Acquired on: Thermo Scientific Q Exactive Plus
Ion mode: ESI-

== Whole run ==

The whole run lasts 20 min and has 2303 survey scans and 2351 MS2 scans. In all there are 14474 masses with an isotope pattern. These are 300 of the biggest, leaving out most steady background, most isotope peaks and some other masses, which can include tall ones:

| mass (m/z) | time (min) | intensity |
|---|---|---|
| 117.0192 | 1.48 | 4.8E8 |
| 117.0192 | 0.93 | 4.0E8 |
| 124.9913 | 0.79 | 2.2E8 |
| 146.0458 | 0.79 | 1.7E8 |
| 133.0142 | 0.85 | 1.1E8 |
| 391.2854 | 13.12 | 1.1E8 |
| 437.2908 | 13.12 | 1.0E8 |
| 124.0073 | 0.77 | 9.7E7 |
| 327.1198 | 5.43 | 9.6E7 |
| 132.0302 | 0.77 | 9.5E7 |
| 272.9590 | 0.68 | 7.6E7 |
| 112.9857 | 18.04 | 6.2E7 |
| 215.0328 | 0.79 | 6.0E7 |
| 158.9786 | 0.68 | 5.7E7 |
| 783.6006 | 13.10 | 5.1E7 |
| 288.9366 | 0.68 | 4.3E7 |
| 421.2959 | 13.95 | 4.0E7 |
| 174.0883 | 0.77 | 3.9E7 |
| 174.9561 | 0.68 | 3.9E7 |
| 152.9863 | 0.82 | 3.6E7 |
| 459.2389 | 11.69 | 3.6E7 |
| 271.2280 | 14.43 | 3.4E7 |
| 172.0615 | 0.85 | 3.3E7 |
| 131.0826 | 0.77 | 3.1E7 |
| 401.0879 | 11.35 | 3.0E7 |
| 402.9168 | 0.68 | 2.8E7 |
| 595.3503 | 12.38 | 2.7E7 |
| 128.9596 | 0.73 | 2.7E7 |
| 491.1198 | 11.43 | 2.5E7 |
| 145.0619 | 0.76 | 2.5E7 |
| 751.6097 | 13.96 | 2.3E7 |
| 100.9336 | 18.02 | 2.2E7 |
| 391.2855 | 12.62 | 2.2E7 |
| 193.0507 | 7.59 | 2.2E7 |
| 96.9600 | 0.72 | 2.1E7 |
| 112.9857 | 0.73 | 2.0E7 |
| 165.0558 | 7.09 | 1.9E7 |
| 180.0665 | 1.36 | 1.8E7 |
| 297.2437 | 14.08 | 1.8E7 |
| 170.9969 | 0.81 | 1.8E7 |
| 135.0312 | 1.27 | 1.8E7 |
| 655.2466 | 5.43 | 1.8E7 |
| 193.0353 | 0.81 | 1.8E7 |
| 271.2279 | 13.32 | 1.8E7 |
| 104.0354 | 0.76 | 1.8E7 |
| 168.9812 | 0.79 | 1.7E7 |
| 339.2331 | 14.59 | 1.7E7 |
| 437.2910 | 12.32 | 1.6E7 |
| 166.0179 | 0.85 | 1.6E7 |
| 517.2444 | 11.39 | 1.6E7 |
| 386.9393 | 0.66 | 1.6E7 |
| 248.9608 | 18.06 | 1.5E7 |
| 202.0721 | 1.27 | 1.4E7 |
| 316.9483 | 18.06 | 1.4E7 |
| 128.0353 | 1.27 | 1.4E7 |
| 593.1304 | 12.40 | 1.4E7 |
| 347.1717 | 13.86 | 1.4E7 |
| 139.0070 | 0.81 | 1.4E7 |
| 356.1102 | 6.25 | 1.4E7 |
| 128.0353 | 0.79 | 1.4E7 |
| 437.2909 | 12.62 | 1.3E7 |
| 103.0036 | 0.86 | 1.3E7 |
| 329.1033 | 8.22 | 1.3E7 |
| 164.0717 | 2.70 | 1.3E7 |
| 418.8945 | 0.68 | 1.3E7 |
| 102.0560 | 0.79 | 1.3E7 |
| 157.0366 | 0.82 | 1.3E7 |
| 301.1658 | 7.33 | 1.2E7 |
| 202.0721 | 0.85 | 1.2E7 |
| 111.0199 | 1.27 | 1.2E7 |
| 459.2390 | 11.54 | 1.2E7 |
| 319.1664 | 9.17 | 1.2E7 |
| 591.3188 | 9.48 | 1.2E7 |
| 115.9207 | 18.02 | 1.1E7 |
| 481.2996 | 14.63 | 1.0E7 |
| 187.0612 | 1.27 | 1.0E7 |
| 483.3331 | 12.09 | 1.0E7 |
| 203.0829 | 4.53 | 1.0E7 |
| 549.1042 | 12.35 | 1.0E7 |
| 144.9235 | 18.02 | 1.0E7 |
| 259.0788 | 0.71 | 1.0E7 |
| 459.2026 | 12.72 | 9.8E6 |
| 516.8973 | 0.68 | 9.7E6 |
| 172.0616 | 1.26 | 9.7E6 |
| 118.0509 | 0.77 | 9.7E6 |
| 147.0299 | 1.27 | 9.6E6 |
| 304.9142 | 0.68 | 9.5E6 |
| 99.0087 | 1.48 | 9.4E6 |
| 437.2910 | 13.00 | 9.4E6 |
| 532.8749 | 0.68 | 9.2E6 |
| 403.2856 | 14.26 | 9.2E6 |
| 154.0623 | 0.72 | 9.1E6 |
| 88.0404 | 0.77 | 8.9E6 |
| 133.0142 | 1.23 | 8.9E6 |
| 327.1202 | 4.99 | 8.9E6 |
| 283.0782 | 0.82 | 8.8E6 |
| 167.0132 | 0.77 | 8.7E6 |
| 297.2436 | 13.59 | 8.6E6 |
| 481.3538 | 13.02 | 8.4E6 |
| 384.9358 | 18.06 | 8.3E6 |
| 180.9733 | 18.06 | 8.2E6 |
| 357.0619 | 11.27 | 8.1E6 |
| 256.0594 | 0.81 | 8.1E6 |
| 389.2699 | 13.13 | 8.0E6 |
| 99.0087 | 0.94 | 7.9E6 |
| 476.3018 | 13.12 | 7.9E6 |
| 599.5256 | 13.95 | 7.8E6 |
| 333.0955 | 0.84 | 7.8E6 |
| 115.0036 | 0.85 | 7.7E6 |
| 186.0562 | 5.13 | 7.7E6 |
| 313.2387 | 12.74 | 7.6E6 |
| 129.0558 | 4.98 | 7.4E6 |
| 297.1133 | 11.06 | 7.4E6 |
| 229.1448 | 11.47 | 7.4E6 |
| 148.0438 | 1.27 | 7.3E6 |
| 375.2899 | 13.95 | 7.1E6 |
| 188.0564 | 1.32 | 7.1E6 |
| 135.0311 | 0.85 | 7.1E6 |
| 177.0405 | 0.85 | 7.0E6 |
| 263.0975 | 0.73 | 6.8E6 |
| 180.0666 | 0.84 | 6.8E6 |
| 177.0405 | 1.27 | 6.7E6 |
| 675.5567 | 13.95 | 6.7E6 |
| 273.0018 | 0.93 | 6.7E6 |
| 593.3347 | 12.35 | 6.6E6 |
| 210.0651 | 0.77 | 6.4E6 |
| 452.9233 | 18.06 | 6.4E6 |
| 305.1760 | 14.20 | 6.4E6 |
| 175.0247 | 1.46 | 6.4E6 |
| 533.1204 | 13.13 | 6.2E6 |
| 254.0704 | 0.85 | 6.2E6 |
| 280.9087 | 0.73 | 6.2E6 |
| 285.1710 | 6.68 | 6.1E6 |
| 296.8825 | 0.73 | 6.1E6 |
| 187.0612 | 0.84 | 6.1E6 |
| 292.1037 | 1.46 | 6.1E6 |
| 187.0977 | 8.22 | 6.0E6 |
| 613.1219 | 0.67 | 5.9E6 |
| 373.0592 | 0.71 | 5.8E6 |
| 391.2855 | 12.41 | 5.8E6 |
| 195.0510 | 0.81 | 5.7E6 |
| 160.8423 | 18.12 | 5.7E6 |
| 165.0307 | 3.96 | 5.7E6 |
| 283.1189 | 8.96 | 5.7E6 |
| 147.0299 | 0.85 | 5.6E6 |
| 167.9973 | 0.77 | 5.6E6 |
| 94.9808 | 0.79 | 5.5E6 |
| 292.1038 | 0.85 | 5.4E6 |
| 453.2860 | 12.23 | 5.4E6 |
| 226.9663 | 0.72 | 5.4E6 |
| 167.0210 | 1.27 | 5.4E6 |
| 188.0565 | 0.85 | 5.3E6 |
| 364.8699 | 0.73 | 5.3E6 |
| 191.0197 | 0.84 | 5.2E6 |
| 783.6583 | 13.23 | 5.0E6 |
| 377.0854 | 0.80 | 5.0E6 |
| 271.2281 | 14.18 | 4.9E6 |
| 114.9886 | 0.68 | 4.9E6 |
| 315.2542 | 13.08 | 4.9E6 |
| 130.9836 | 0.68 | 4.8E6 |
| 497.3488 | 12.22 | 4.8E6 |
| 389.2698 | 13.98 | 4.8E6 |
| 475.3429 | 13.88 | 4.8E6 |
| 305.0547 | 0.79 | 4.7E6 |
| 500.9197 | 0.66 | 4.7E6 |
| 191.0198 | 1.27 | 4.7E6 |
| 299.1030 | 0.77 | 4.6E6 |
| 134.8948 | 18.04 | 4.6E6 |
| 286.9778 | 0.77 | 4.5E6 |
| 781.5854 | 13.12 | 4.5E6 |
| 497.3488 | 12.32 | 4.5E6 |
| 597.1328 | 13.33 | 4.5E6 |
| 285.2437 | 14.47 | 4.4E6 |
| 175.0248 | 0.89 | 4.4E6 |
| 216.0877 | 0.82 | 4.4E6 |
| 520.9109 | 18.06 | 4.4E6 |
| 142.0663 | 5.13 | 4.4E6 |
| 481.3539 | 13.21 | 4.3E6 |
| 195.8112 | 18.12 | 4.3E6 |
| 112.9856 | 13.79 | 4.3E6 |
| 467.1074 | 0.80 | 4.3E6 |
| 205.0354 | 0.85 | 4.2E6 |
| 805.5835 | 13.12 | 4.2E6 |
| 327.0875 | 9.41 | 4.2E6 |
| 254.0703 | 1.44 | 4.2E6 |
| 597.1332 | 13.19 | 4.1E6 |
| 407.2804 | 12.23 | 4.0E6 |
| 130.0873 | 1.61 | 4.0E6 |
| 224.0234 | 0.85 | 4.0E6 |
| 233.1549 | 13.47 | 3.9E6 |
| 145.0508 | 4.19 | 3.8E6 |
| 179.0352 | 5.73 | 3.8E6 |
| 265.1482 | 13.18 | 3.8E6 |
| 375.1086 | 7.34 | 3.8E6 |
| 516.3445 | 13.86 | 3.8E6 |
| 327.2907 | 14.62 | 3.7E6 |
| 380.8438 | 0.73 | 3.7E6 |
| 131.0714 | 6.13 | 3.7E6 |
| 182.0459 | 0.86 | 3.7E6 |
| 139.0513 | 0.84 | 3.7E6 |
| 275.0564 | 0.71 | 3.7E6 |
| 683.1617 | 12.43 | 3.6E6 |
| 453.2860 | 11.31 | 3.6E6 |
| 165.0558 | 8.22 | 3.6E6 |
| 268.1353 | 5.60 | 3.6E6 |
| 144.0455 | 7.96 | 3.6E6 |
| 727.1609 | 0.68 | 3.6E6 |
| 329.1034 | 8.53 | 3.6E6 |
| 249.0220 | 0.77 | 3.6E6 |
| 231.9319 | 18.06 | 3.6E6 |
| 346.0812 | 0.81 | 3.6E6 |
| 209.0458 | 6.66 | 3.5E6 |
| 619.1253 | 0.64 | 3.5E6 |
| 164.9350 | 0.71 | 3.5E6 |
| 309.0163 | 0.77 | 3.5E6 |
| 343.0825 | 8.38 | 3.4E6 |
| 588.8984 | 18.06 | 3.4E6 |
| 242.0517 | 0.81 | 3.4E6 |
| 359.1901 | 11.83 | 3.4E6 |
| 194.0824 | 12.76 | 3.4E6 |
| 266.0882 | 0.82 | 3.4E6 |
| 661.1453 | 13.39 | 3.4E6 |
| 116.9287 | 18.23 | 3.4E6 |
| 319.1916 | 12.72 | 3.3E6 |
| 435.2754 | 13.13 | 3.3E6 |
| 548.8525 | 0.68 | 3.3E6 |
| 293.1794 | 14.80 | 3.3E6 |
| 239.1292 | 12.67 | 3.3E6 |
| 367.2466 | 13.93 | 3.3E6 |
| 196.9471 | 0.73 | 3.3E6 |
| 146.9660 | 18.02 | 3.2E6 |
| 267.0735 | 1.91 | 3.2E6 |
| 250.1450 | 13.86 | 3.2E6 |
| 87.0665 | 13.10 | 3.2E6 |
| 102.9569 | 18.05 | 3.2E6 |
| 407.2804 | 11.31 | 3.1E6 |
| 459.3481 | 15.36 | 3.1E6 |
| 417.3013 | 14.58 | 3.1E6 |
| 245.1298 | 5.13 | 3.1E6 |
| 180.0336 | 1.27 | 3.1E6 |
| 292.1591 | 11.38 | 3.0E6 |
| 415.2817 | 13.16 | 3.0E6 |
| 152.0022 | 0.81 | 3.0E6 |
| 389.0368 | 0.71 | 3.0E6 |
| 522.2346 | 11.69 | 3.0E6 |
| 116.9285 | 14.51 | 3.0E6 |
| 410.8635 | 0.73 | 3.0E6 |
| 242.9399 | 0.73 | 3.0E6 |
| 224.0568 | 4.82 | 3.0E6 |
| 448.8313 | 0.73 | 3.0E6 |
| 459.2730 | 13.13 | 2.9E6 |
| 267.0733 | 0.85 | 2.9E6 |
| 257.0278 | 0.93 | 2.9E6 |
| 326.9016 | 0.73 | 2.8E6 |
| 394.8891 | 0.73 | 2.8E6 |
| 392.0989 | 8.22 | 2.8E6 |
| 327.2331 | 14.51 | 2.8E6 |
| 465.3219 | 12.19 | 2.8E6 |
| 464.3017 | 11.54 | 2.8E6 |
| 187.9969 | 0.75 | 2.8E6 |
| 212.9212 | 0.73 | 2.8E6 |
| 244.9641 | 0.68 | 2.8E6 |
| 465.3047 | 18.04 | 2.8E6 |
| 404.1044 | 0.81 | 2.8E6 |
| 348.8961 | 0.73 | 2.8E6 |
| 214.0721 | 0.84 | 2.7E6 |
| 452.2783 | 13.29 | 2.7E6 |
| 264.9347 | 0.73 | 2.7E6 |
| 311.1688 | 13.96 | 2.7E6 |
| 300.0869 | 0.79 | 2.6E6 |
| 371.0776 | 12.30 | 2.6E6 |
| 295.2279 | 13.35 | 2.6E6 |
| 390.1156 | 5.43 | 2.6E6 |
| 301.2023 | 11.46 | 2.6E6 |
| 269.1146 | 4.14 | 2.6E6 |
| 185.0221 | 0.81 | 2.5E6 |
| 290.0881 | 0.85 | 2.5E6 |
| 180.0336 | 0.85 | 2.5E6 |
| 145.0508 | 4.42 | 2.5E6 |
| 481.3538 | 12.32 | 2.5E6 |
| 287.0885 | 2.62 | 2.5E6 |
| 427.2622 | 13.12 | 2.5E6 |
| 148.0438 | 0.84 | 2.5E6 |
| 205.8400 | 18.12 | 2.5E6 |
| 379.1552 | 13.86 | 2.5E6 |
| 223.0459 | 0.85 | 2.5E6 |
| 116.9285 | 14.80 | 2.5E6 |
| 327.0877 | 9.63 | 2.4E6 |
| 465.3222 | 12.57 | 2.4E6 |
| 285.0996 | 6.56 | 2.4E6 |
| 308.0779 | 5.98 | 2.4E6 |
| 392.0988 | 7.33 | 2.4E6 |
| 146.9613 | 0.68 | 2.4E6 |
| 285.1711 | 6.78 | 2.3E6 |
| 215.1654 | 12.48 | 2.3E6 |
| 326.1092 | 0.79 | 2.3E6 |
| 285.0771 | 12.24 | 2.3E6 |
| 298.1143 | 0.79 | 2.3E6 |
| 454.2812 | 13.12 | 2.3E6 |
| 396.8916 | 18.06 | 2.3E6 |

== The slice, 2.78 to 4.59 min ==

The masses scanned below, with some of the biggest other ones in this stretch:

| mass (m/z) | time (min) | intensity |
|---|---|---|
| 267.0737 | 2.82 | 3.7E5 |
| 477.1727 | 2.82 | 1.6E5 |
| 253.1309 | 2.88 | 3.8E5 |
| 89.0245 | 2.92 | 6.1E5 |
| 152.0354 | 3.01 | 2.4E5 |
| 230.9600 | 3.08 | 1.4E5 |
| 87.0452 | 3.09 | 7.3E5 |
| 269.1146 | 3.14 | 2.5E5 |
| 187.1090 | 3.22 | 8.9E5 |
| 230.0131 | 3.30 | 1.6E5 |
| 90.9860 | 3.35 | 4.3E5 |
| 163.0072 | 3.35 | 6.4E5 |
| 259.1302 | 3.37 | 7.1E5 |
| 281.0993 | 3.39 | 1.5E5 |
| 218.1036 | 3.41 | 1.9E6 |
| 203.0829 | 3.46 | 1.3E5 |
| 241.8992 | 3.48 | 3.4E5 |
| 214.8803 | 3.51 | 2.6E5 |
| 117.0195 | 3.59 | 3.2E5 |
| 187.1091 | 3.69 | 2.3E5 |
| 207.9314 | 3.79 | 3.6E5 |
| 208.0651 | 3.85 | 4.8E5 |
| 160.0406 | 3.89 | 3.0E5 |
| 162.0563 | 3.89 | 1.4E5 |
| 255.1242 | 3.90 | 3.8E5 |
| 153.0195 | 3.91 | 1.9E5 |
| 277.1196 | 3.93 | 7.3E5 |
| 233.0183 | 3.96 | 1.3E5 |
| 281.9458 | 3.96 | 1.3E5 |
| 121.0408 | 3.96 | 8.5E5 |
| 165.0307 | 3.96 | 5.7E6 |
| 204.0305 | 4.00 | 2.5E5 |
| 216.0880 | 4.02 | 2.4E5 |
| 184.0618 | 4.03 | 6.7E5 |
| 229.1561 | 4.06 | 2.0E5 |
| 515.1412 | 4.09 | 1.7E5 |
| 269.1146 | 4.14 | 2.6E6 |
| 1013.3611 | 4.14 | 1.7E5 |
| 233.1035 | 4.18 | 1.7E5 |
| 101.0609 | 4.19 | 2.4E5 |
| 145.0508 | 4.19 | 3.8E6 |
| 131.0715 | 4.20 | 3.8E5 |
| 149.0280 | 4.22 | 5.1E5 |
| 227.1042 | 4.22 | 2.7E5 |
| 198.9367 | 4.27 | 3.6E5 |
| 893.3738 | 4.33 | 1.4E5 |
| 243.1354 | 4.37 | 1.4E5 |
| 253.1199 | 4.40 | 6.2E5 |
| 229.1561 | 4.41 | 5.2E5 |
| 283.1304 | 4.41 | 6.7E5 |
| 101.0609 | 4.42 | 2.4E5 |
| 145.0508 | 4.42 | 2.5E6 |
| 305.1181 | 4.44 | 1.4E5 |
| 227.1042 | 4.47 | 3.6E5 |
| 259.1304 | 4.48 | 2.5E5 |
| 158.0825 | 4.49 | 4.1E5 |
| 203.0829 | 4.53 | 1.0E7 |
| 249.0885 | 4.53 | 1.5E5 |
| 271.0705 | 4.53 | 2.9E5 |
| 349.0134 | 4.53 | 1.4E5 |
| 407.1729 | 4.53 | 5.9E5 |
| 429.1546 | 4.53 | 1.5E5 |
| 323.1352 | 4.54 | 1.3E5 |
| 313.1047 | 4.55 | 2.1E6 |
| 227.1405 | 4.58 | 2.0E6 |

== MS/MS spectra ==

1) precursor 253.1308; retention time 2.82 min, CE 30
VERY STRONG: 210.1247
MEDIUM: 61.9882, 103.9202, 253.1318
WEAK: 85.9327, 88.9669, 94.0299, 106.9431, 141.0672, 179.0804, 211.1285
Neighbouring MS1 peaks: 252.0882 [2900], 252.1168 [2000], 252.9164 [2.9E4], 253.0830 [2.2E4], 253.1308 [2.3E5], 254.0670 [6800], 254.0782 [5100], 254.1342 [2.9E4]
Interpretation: Ion C11H17N4O3-, likely [M-H]- of C11H18N4O3; structure open. Estimated probability 0.96.
Peak formulas, by exact mass:
210.1247: C10H16N3O2-
253.1318: C11H17N4O3- precursor
Chance of each structure for C11H18N4O3 [M-H]-:
7% NC(=O)CN1CCC(NC(=O)C2CCCN2)C1=O
3% NC(=O)NCCCC1NC(=O)C2CCCN2C1=O (in silico)
90% other

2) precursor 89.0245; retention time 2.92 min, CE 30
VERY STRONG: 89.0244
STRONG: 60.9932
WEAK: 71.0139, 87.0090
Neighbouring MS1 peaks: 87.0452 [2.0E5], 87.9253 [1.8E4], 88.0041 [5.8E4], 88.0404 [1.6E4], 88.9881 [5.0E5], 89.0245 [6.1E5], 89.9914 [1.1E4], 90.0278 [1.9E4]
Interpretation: [M-H]- of C3H6O3; probably Dihydroxyacetone, O=C(CO)CO or a near isomer. Estimated probability 0.72.
Peak formulas, by exact mass:
60.9932: CHO3-
71.0139: C3H3O2-
89.0244: C3H5O3- precursor
Chance of each structure for C3H6O3 [M-H]-:
35% Dihydroxyacetone, O=C(CO)CO
15% Lactic acid, CC(O)C(=O)O
7% 3-hydroxypropionic acid, O=C(O)CCO
43% other

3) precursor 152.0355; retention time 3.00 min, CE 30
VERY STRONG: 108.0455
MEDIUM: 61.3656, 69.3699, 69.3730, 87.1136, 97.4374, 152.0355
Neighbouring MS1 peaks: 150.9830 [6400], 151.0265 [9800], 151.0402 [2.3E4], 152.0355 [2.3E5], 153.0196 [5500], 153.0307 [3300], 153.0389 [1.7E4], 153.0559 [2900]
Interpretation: Ion C7H6NO3-, likely [M-H]- of C7H7NO3; structure open. A better scan would help confirm this. Estimated probability 0.92.
Peak formulas, by exact mass:
108.0455: C6H6NO-
152.0355: C7H6NO3- precursor
Chance of each structure for C7H7NO3 [M-H]-:
27% 3-amino-5-hydroxybenzoic acid, Nc1cc(O)cc(C(=O)O)c1
4% 1-Methyl-6-oxo-1,6-dihydropyridine-3-carboxylic acid, Cn1cc(C(=O)O)ccc1=O
69% other

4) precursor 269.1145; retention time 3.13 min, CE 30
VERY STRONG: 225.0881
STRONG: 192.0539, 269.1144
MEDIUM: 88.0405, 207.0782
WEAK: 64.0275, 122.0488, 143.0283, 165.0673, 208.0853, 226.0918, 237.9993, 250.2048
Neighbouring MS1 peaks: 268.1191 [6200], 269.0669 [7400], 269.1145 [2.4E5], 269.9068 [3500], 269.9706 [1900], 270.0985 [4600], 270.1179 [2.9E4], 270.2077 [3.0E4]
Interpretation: Tentative composition C12H17N2O5-. Estimated probability 0.79.
Peak formulas, by exact mass:
88.0405: C3H6NO2-
165.0673: C8H9N2O2-
192.0539: C9H8N2O3-•
207.0782: C10H11N2O3-
225.0881: C10H13N2O4-
269.1144: C12H17N2O5- precursor

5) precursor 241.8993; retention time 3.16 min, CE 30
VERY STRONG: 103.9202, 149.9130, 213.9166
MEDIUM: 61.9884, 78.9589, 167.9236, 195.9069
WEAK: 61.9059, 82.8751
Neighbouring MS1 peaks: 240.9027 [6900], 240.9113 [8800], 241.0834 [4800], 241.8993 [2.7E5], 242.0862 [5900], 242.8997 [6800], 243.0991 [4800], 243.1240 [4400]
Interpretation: Reads as inorganic or metal-containing ion. Estimated probability 0.80.

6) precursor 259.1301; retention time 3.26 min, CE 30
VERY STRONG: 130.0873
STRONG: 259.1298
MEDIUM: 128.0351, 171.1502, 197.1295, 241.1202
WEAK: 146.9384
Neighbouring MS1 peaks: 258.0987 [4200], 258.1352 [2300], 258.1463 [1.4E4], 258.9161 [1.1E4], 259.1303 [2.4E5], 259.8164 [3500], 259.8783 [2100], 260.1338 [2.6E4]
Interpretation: Ion C11H19N2O5-, likely [M-H]- of C11H20N2O5; structure open. Estimated probability 1.00. Likely class: Carboxylic acids and derivatives.
Peak formulas, by exact mass:
128.0351: C5H6NO3-
130.0873: C6H12NO2-
171.1502: C9H19N2O-
197.1295: C10H17N2O2-
259.1298: C11H19N2O5- precursor
Chance of each structure for C11H20N2O5 [M-H]-:
18% Glu-Leu, CC(C)CC(NC(=O)C(N)CCC(=O)O)C(=O)O
11% glutamylisoleucine, CCC(C)C(NC(=O)C(N)CCC(=O)O)C(=O)O
71% other

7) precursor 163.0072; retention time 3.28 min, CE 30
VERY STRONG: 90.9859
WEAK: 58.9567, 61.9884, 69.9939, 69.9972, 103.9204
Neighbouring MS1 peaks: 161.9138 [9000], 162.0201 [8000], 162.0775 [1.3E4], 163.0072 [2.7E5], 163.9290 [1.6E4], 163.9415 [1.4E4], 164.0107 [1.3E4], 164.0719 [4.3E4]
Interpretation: The ion is C5H7O4S-. Estimated probability 1.00.
Peak formulas, by exact mass:
90.9859: C2H3O2S-
Chance of each structure:
21% Vinyl sulfone, C=CS(=O)(=O)C=C as [M+HCOO]-
5% danosteine, O=C(O)CCSCC(=O)O as [M-H]-
74% other

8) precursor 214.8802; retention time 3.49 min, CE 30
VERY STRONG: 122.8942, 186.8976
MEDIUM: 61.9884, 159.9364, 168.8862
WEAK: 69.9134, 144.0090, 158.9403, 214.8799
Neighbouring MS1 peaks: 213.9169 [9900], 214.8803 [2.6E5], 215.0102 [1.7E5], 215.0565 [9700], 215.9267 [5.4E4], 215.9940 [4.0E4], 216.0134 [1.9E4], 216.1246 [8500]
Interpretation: Reads as inorganic or metal-containing ion. Estimated probability 0.80.

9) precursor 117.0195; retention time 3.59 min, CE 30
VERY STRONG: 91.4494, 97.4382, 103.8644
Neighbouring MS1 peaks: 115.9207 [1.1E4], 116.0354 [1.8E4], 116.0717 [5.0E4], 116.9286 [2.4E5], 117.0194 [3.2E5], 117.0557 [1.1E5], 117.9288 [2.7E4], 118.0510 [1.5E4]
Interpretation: Tentative composition C4H5O4-. Possibly formed in the source. Much of the strong signal is not assigned to this ion. The spectrum may be mixed.

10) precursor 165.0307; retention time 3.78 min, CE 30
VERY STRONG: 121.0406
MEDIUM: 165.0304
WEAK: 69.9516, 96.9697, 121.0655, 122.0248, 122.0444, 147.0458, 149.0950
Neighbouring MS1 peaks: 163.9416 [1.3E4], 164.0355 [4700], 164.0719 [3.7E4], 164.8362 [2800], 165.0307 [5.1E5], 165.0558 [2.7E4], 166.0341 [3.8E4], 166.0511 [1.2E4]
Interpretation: Ion C7H5N2O3-, likely [M-H]- of C7H6N2O3; structure open. Estimated probability 0.99.
Peak formulas, by exact mass:
121.0406: C6H5N2O-
165.0304: C7H5N2O3- precursor

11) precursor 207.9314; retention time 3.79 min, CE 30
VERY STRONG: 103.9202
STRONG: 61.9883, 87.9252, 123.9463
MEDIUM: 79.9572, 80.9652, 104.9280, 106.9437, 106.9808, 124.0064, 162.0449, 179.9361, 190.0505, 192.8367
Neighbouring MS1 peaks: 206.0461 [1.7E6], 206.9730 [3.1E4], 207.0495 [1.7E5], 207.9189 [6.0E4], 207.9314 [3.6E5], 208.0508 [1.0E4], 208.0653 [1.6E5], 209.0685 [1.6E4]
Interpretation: Reads as inorganic or metal-containing ion. Estimated probability 0.80.

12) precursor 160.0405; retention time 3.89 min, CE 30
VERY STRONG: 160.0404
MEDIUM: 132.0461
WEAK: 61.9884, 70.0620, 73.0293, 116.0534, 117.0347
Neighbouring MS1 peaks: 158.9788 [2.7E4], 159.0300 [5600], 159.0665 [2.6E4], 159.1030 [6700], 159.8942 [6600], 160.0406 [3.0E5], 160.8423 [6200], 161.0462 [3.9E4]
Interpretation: The ion is C9H6NO2-. Estimated probability 1.00.
Peak formulas, by exact mass:
117.0347: C8H5O-
132.0461: C8H6NO-
160.0404: C9H6NO2- precursor

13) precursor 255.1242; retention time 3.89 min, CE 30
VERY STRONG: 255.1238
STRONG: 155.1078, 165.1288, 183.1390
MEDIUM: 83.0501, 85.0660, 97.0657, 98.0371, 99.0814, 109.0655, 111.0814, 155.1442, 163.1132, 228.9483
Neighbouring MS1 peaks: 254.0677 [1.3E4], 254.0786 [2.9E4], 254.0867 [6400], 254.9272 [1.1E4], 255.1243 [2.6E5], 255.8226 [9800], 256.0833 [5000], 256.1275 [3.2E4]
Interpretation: Ion C13H19O5-, likely [M-H]- of C13H20O5; structure open. Estimated probability 0.95.
Peak formulas, by exact mass:
83.0501: C5H7O-
85.0660: C5H9O-
97.0657: C6H9O-
99.0814: C6H11O-
109.0655: C7H9O-
111.0814: C7H11O-
155.1078: C9H15O2-
155.1442: C10H19O-
163.1132: C11H15O-
165.1288: C11H17O-
183.1390: C11H19O2-
255.1238: C13H19O5- precursor

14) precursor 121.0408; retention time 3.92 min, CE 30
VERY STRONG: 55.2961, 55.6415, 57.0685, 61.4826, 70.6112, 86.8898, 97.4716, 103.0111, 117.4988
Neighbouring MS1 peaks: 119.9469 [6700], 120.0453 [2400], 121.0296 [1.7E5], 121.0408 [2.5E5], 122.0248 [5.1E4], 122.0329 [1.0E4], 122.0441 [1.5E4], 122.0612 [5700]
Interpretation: Appears at about the same time as scan 10, whose fragments include this mass, so it may be a piece broken off in the ion source. From this scan alone: The ion is C6H5N2O-. Much of the strong signal is not assigned to this ion.

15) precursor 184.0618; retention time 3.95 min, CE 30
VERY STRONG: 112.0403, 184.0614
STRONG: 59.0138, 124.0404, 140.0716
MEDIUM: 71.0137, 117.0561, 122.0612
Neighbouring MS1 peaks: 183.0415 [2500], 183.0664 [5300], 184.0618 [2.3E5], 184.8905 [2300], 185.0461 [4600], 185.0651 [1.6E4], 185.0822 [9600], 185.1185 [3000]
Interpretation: The ion is C8H10NO4-. Estimated probability 1.00.
Peak formulas, by exact mass:
59.0138: C2H3O2-
71.0137: C3H3O2-
112.0403: C5H6NO2-
117.0561: C5H9O3-
122.0612: C7H8NO-
124.0404: C6H6NO2-
140.0716: C7H10NO2-
184.0614: C8H10NO4- precursor

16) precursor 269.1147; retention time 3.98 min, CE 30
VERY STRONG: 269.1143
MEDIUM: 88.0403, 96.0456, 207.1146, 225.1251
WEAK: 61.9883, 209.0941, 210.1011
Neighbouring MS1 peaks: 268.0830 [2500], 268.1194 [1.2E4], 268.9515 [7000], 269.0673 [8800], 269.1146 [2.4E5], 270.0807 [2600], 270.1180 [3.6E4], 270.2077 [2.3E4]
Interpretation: The ion is C12H17N2O5-. Estimated probability 0.91.
Peak formulas, by exact mass:
88.0403: C3H6NO2-
96.0456: C5H6NO-
207.1146: C11H15N2O2-
210.1011: C10H14N2O3-•
225.1251: C11H17N2O3-
269.1143: C12H17N2O5- precursor

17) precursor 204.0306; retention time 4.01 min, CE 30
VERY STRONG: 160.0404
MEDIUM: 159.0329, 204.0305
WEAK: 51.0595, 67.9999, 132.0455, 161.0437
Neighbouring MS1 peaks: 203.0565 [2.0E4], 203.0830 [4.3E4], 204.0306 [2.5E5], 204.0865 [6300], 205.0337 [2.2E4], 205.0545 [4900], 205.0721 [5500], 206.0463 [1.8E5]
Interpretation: Ion C10H6NO4-, likely [M-H]- of C10H7NO4; structure open. Estimated probability 0.99.
Peak formulas, by exact mass:
160.0404: C9H6NO2-
204.0305: C10H6NO4- precursor

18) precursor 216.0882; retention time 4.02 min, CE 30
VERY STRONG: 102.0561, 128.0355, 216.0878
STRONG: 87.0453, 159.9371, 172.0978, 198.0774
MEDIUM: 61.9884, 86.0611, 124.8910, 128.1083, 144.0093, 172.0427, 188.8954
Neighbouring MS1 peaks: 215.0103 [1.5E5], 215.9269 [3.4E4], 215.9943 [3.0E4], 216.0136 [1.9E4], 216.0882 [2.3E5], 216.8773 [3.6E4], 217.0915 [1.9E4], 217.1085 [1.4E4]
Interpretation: The ion is C9H14NO5-. Estimated probability 1.00. Likely class: Carboxylic acids and derivatives.
Peak formulas, by exact mass:
86.0611: C4H8NO-
87.0453: C4H7O2-
102.0561: C4H8NO2-
128.0355: C5H6NO3-
128.1083: C7H14NO-
172.0978: C8H14NO3-
198.0774: C9H12NO4-
216.0878: C9H14NO5- precursor

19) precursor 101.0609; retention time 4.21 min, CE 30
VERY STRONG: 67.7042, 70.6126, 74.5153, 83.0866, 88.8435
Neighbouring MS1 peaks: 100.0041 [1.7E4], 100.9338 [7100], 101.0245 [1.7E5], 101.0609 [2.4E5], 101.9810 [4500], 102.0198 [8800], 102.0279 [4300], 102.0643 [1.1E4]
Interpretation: The ion is C5H9O2-. Possibly formed in the source. Much of the strong signal is not assigned to this ion.

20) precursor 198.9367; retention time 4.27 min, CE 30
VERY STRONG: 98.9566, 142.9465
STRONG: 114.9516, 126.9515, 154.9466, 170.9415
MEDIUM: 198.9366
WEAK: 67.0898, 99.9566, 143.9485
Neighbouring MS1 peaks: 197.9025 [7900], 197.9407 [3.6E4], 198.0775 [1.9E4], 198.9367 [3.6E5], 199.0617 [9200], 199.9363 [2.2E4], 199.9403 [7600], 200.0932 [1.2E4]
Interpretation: Reads as inorganic or metal-containing ion. Estimated probability 0.80.

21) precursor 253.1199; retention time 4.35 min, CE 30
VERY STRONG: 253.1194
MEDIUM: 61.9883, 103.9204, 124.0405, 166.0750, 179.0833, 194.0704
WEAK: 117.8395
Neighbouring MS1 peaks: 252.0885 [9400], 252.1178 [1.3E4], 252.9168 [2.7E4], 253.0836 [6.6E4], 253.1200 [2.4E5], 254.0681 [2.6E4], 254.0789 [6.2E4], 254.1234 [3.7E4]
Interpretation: Tentative composition C12H17N2O4-. Estimated probability 0.51.
Peak formulas, by exact mass:
124.0405: C6H6NO2-
166.0750: C8H10N2O2-•
179.0833: C9H11N2O2-
194.0704: C9H10N2O3-•
253.1194: C12H17N2O4- precursor

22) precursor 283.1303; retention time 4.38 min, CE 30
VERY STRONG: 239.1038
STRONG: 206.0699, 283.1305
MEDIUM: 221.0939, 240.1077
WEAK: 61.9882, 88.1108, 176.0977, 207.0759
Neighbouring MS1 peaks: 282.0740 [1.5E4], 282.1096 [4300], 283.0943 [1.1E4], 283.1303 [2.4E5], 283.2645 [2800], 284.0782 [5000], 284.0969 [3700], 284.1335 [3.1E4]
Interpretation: Tentative composition C13H19N2O5-. Another ion of the same compound would help confirm this. Estimated probability 0.73.
Peak formulas, by exact mass:
206.0699: C10H10N2O3-•
221.0939: C11H13N2O3-
239.1038: C11H15N2O4-
283.1305: C13H19N2O5- precursor

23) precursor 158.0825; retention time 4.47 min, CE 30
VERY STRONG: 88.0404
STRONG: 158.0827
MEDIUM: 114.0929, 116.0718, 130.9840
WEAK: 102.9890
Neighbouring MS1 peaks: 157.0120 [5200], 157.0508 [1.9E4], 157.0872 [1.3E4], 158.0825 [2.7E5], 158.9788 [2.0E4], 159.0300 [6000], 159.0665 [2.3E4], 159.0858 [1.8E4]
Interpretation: Ion C7H12NO3-, likely [M-H]- of C7H13NO3; structure open. Estimated probability 0.92.
Peak formulas, by exact mass:
88.0404: C3H6NO2-
114.0929: C6H12NO-
116.0718: C5H10NO2-
158.0827: C7H12NO3- precursor

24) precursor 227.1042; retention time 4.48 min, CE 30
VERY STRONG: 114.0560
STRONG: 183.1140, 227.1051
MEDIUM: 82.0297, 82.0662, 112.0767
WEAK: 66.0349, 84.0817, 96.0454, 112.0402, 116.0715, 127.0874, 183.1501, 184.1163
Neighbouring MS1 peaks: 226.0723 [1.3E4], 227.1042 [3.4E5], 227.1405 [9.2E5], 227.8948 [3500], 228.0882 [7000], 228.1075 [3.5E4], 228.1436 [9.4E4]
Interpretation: The ion is C10H15N2O4-. Estimated probability 1.00. Likely class: Carboxylic acids and derivatives. Possibly formed in the source.
Peak formulas, by exact mass:
82.0297: C4H4NO-
82.0662: C5H8N-
96.0454: C5H6NO-
112.0767: C6H10NO-
114.0560: C5H8NO2-
127.0874: C6H11N2O-
183.1140: C9H15N2O2-
227.1051: C10H15N2O4- precursor

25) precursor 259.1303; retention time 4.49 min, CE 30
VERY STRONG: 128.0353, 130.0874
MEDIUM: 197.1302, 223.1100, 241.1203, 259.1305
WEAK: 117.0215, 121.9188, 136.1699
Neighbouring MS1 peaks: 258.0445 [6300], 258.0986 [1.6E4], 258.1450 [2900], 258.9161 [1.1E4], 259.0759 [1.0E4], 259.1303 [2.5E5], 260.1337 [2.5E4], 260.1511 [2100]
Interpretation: The ion is C11H19N2O5-. Estimated probability 1.00. Likely class: Carboxylic acids and derivatives.
Peak formulas, by exact mass:
128.0353: C5H6NO3-
130.0874: C6H12NO2-
197.1302: C10H17N2O2-
259.1305: C11H19N2O5- precursor

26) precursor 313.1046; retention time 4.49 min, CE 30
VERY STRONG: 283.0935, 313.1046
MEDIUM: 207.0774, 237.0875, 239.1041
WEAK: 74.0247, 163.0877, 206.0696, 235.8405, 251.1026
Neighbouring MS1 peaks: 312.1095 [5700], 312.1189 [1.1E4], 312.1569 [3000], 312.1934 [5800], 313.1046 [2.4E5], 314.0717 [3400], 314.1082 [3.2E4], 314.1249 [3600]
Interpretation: Ion C13H17N2O7-, likely [M-H]- of C13H18N2O7; structure open. Estimated probability 0.95.
Peak formulas, by exact mass:
74.0247: C2H4NO2-
163.0877: C9H11N2O-
207.0774: C10H11N2O3-
237.0875: C11H13N2O4-
239.1041: C11H15N2O4-
251.1026: C12H15N2O4-
283.0935: C12H15N2O6-
313.1046: C13H17N2O7- precursor
Chance of each structure for C13H18N2O7 [M-H]-:
20% COC1=C(NCC(=O)O)CC(=CO)C=C1NC(CO)C(=O)O
80% other

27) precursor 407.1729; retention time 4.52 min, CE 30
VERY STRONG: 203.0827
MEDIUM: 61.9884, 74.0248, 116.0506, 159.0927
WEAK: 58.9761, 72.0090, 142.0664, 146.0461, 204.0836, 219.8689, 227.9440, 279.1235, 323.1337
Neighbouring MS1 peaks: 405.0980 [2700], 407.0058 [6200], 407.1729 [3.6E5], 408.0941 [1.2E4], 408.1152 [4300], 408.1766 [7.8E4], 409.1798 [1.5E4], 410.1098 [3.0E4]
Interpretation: The ion is C22H23N4O4-. Estimated probability 0.99. Likely class: Carboxylic acids and derivatives.
Peak formulas, by exact mass:
72.0090: C2H2NO2-
74.0248: C2H4NO2-
116.0506: C8H6N-
159.0927: C10H11N2-
203.0827: C11H11N2O2-

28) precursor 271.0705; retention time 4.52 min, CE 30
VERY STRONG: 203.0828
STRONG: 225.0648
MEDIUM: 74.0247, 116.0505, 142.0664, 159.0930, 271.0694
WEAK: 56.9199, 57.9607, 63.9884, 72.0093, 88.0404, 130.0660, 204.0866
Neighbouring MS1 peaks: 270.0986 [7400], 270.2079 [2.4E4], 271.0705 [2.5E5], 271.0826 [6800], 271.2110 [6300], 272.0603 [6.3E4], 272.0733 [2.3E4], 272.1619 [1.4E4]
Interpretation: The ion is C12H12N2NaO4-. Another ion of the same compound would help confirm this. Estimated probability 0.92.
Peak formulas, by exact mass:
72.0093: C2H2NO2-
74.0247: C2H4NO2-
88.0404: C3H6NO2-
116.0505: C8H6N-
142.0664: C10H8N-
159.0930: C10H11N2-
203.0828: C11H11N2O2-
225.0648: C11H10N2NaO2-
271.0694: C12H12N2NaO4- precursor

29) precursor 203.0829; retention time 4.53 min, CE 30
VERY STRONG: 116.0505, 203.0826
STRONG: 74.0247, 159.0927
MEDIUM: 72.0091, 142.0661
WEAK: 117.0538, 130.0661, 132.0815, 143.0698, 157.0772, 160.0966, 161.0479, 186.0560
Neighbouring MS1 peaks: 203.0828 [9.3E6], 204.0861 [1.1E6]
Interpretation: Tryptophan, C11H12N2O2, [M-H]-, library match (level 2). SMILES NC(Cc1c[nH]c2ccccc12)C(=O)O.
Peak formulas, by exact mass:
72.0091: C2H2NO2-
74.0247: C2H4NO2- glycinate
116.0505: C8H6N- (*c1c[nH]c2ccccc12)
130.0661: C9H8N- (*Cc1c[nH]c2ccccc12)
132.0815: C9H10N-
142.0661: C10H8N-
157.0772: C10H9N2-
159.0927: C10H11N2-
186.0560: C11H8NO2-
203.0826: C11H11N2O2- precursor

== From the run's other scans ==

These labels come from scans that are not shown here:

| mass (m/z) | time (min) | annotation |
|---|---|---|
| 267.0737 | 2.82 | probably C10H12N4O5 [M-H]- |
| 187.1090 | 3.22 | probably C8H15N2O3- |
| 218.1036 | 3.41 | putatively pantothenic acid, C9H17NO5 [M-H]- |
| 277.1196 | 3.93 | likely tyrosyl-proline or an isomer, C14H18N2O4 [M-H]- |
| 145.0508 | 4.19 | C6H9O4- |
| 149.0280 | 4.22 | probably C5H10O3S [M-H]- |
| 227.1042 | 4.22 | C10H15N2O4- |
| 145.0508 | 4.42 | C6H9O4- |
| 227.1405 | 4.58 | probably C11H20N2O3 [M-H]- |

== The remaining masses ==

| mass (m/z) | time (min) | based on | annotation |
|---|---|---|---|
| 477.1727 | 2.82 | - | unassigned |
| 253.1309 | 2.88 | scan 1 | probably C11H18N4O3 [M-H]- |
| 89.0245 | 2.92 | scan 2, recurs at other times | likely Dihydroxyacetone or an isomer, C3H6O3 [M-H]- (perhaps background, or a peak's tail) |
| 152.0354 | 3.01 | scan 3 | probably C7H7NO3 [M-H]- |
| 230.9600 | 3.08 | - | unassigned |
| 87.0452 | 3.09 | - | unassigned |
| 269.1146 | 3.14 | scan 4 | tentatively C12H17N2O5- |
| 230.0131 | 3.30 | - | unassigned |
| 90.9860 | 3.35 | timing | probably an in-source fragment of the molecule that gives 163.0072 (C5H7O4S-) |
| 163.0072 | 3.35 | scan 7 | C5H7O4S- |
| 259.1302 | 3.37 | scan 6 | probably C11H20N2O5 [M-H]- |
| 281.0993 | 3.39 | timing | probably [M+NO3]- of the molecule that gives 218.1036 (putatively pantothenic acid) |
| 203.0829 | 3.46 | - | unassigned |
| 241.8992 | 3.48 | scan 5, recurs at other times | probably an inorganic or metal-containing ion (perhaps background, or a peak's tail) |
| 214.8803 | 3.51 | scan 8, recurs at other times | probably an inorganic or metal-containing ion (perhaps background, or a peak's tail) |
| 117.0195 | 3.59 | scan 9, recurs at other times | tentatively C4H5O4- (the spectrum may be mixed) (perhaps background, or a peak's tail) |
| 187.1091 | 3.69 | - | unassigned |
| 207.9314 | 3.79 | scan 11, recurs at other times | probably an inorganic or metal-containing ion (perhaps background, or a peak's tail) |
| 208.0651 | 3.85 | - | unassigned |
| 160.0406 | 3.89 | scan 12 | C9H6NO2- |
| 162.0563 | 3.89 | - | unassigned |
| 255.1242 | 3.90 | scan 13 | probably C13H20O5 [M-H]- |
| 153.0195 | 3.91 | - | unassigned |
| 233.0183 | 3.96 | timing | probably [M-H+HCOONa]- of the molecule that gives 165.0307 (C7H6N2O3) |
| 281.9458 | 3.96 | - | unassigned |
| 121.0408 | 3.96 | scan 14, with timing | C6H5N2O-, probably an in-source fragment of the molecule that gives 165.0307 (C7H6N2O3) |
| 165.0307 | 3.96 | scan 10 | probably C7H6N2O3 [M-H]- |
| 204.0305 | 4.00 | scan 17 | probably C10H7NO4 [M-H]- |
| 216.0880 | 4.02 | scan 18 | C9H14NO5- |
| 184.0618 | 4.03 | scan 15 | C8H10NO4- |
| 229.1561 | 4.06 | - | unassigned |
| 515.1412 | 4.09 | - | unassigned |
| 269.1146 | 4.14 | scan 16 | C12H17N2O5- |
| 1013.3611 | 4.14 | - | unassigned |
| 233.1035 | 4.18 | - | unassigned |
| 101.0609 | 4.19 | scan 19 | probably C5H9O2- (the spectrum may be mixed) |
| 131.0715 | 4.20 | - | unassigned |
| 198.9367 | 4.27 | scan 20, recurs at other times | probably an inorganic or metal-containing ion (perhaps background, or a peak's tail) |
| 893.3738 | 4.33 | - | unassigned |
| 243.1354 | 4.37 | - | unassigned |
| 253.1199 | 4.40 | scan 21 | tentatively C12H17N2O4- |
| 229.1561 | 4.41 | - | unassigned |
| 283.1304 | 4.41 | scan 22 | tentatively C13H19N2O5- |
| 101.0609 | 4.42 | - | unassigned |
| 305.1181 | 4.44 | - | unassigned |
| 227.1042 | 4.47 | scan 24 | C10H15N2O4- |
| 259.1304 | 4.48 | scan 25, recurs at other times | C11H19N2O5- (perhaps background, or a peak's tail) |
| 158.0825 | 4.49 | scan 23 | probably C7H13NO3 [M-H]- |
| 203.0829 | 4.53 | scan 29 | putatively Tryptophan, C11H12N2O2 [M-H]- |
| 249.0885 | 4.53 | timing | probably [M+HCOO]- of the molecule that gives 203.0829 (putatively Tryptophan) |
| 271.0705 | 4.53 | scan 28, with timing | probably [M-H+HCOONa]- of the molecule that gives 203.0829 (putatively Tryptophan) |
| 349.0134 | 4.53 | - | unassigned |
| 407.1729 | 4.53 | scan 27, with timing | probably [2M-H]- of the molecule that gives 203.0829 (putatively Tryptophan) |
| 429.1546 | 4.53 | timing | probably [2M+Na-2H]- of the molecule that gives 203.0829 (putatively Tryptophan) |
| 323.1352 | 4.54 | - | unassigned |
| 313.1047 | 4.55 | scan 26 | probably C13H18N2O7 [M-H]- |

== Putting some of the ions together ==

- At 3.41 min, 2 masses probably come from one molecule, putatively pantothenic acid (C9H17NO5): 218.1036 [M-H]- and 281.0993 [M+NO3]-.
- At 3.96 min, 3 masses probably come from one molecule, C7H6N2O3: 165.0307 [M-H]-, 233.0183 [M-H+HCOONa]- and 121.0408 fragment.
- At 4.53 min, 5 masses probably come from one molecule, putatively Tryptophan (C11H12N2O2): 203.0829 [M-H]-, 249.0885 [M+HCOO]-, 271.0705 [M-H+HCOONa]-, 407.1729 [2M-H]- and 429.1546 [2M+Na-2H]-.